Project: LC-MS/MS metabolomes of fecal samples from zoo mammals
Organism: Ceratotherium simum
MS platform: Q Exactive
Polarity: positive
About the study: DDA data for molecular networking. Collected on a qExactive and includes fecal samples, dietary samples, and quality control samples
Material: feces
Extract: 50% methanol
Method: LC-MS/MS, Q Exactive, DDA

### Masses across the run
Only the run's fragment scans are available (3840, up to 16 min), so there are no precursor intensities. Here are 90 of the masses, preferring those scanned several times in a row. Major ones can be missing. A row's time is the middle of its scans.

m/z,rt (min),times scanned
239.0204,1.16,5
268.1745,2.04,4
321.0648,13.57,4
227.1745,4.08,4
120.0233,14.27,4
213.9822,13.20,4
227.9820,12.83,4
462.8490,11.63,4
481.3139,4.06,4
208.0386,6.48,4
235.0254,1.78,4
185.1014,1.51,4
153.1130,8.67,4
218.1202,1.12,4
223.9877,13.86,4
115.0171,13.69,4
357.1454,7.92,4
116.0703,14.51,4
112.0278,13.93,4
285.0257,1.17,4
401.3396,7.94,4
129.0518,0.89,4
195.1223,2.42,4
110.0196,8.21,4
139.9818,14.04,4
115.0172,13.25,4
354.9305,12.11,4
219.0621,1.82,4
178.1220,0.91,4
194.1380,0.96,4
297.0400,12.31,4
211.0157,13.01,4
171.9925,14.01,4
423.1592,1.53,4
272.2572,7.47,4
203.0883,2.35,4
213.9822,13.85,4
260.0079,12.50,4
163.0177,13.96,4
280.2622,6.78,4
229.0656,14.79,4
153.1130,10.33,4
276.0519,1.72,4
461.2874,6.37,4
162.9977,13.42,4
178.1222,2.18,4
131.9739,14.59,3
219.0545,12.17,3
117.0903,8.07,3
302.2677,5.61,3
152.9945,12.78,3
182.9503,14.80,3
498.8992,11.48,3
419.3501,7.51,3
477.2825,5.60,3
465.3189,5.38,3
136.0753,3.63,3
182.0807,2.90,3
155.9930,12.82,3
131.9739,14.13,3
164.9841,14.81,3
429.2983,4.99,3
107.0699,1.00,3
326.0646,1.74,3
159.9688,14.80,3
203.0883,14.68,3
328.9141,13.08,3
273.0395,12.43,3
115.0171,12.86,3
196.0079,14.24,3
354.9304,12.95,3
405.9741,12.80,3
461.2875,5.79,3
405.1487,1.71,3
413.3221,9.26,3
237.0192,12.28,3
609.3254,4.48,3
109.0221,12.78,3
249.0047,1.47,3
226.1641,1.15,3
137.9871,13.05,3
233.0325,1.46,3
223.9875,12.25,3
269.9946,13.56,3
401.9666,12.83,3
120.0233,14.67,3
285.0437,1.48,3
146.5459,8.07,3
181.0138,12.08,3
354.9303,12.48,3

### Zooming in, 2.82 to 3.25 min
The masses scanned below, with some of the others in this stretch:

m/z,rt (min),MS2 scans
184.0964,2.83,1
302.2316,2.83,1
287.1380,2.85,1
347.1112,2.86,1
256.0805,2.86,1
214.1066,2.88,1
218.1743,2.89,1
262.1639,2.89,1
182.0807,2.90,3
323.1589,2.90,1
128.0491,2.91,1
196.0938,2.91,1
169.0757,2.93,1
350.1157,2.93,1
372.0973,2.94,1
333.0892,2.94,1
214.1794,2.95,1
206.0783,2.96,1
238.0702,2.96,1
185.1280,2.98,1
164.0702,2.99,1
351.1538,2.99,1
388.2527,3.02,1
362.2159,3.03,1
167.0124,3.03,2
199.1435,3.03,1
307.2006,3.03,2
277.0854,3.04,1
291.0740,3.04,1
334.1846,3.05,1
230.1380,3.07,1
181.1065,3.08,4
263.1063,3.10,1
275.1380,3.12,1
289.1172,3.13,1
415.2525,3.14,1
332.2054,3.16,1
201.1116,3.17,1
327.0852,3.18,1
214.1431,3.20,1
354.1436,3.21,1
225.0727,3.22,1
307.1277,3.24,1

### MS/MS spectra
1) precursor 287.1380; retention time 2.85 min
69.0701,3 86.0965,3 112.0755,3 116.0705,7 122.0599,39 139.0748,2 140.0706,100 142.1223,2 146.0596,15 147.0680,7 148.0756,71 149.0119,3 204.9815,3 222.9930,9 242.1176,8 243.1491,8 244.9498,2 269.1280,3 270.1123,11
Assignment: Fragment formulas: 270.1123 C16H16NO3+, 243.1491 C15H19N2O+, 148.0756 C9H10NO+, 146.0596 C9H8NO+, 140.0706 C7H10NO2+, 122.0599 C7H8NO+. Ion C16H19N2O3+, likely [M+H]+ of C16H18N2O3; structure open.

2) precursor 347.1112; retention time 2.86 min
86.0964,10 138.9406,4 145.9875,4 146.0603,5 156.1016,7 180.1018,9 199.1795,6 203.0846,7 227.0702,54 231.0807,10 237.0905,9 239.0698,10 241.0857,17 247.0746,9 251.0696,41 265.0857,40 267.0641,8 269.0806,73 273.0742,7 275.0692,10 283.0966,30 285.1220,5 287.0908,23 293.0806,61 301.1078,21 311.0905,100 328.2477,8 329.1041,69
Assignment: Fragment formulas: 311.0905 C18H15O5+, 293.0806 C18H13O4+, 269.0806 C16H13O4+, 265.0857 C17H13O3+, 251.0696 C16H11O3+, 227.0702 C14H11O3+. Ion C18H19O7+, likely [M+H]+ of C18H18O7; structure open.

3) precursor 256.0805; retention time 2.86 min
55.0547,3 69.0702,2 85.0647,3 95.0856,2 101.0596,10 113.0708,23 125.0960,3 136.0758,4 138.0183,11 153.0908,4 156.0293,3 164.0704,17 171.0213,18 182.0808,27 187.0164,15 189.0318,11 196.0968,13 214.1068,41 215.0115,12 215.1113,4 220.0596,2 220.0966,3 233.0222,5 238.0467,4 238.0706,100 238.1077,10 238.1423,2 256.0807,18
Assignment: Assigned product ions: 238.0706 C11H12NO5+, 182.0808 C9H12NO3+, 164.0704 C9H10NO2+. Ion C11H14NO6+, likely [M+H]+ of C11H13NO6; structure open.

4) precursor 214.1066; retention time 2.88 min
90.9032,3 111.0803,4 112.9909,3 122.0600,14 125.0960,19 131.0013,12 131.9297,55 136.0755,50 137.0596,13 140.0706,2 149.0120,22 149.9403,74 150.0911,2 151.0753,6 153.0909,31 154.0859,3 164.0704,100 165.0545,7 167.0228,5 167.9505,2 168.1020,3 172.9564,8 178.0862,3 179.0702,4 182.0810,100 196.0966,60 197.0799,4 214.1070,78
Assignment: Fragments: 196.0966 C10H14NO3+, 182.0810 C9H12NO3+, 164.0704 C9H10NO2+, 153.0909 C9H13O2+, 136.0755 C8H10NO+, 125.0960 C8H13O+. Ion C10H16NO4+, likely [M+H]+ of C10H15NO4; structure open.

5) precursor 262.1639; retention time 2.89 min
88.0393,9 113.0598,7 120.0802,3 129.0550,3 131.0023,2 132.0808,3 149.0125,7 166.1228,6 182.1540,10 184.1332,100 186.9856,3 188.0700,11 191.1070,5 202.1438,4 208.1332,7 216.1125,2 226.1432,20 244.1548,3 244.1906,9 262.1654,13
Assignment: Ion C12H24NO5+, likely [M+H]+ of C12H23NO5; structure open.

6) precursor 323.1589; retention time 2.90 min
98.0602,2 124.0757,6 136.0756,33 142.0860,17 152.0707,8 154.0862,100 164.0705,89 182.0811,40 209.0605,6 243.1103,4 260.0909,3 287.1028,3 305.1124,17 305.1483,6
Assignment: Assigned product ions: 182.0811 C9H12NO3+, 164.0705 C9H10NO2+, 154.0862 C8H12NO2+, 152.0707 C8H10NO2+, 142.0860 C7H12NO2+, 136.0756 C8H10NO+. Composition C16H23N2O5+; not identified further.

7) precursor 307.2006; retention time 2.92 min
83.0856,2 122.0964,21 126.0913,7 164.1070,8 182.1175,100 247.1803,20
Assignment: Fragment formulas: 247.1803 C15H23N2O+, 182.1175 C10H16NO2+, 122.0964 C8H12N+. Best ion formula, uncertain: C17H27N2O3+.

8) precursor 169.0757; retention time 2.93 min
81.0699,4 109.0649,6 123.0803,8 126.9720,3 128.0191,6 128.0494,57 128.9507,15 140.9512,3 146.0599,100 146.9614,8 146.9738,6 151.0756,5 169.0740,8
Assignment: Probably not a sample metabolite as such: calcium adduct ion, CaC5H13N4+.

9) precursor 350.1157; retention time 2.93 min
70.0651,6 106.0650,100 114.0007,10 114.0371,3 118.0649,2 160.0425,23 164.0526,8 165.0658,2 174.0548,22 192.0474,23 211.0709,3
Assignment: Peaks explained: 160.0425 C6H10NO2S+, 106.0650 C7H8N+. Neutral formula C16H19N3O4S ([M+H]+); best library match Ampicillin, SMILES O=C1C(NC(=O)C(N)c2ccccc2)C2SC(C)(C)C(C(=O)O)N12.

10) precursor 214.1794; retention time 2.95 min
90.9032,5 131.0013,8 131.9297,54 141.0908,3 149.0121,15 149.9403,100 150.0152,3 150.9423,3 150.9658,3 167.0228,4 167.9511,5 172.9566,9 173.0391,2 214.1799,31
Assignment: Best ion formula, uncertain: C12H24NO2+. Another ion of the same compound would help confirm this. Much of the strong signal is not assigned to this ion.

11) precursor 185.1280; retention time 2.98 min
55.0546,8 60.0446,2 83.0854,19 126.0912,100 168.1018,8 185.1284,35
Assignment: Fragments: 126.0912 C7H12NO+, 83.0854 C6H11+, 55.0546 C4H7+. Composition C9H17N2O2+; not identified further.

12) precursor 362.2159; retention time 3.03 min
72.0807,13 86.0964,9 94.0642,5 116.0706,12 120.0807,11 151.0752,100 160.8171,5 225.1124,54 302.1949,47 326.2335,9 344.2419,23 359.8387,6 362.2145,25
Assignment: Ion C17H32NO7+, likely [M+H]+ of C17H31NO7; structure open. This scan alone may not settle the call.

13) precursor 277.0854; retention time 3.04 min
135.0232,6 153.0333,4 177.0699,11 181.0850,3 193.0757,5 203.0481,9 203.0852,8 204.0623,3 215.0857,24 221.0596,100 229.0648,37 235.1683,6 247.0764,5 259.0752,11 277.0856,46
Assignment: Formula only (level 4): ion C18H13O3+; adduct uncertain.

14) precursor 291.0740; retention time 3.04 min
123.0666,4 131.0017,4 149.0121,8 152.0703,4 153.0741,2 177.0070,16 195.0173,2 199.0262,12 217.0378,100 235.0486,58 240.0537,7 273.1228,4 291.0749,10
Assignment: Reads as metal adduct ion.

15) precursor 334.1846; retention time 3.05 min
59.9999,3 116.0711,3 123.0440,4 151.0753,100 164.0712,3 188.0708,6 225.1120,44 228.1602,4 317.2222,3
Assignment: Best ion formula, uncertain: C15H28NO7+. This scan alone may not settle the call.

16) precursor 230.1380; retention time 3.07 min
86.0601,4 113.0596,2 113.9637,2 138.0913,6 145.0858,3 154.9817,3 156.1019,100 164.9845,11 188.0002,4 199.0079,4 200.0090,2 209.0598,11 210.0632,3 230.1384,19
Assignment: Ion C11H20NO4+, likely [M+H]+ of C11H19NO4; structure open. This scan alone may not settle the call.

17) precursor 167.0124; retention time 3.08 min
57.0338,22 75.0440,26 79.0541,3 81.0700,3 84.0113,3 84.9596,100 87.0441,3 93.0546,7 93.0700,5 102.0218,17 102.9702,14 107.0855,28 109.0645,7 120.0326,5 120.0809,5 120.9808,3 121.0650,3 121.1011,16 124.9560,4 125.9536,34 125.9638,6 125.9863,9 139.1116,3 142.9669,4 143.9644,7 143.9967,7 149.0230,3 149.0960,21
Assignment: Reads as inorganic or metal-containing ion. This scan alone may not settle the call.

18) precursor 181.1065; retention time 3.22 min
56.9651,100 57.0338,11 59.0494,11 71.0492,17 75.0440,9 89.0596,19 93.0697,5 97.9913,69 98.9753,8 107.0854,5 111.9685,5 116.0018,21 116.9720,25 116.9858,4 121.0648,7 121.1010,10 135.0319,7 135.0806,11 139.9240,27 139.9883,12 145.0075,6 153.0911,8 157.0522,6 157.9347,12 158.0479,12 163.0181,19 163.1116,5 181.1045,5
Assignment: Assigned ions: 89.0596 C4H9O2+, 71.0492 C4H7O+. Ion C7H17O5+, likely [M+H]+ of C7H16O5; structure open. Much of the strong signal is not assigned to this ion.

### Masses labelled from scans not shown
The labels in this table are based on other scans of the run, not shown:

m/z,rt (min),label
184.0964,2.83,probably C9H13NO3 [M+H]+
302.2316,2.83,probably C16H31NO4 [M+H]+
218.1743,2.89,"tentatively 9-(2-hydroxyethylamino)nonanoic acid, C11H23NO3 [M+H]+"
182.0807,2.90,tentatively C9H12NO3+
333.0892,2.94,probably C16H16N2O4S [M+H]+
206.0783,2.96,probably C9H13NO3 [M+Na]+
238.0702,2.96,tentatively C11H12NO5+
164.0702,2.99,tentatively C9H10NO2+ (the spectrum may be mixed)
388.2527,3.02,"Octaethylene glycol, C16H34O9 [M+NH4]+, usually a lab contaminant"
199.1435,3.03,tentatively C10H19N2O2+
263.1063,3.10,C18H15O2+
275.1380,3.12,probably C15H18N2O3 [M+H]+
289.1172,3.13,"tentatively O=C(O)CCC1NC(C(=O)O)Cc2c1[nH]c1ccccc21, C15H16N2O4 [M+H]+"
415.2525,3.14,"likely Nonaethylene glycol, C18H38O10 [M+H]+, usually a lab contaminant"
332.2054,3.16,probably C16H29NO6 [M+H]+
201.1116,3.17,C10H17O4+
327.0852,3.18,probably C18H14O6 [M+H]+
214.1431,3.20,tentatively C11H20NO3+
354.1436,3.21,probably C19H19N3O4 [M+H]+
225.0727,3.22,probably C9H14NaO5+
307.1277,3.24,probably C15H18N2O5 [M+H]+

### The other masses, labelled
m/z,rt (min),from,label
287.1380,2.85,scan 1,probably C16H18N2O3 [M+H]+
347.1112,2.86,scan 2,probably C18H18O7 [M+H]+
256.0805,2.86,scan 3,probably C11H13NO6 [M+H]+
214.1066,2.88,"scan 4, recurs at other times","probably C10H15NO4 [M+H]+ (perhaps background, or a peak's tail)"
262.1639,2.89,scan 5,probably C12H23NO5 [M+H]+
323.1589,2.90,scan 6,C16H23N2O5+
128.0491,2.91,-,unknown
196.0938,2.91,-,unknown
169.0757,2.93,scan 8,probably a calcium adduct ion
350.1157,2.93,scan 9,"putatively Ampicillin, C16H19N3O4S [M+H]+"
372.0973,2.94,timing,probably [M+Na]+ of the molecule that gives 350.1157 (putatively Ampicillin)
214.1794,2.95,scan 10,tentatively C12H24NO2+ (the spectrum may be mixed)
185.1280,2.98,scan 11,C9H17N2O2+
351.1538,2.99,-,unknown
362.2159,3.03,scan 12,probably C17H31NO7 [M+H]+
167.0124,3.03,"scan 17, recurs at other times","probably an inorganic or metal-containing ion (perhaps background, or a peak's tail)"
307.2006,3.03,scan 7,tentatively C17H27N2O3+
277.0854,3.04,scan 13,C18H13O3+
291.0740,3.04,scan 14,probably a metal adduct ion
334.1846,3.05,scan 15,tentatively C15H28NO7+
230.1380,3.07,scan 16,probably C11H19NO4 [M+H]+
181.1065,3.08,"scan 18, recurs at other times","probably C7H16O5 [M+H]+ (the spectrum may be mixed) (perhaps background, or a peak's tail)"

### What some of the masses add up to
- At 2.93 min, 2 masses probably come from one molecule, putatively Ampicillin (C16H19N3O4S): 350.1157 [M+H]+ and 372.0973 [M+Na]+.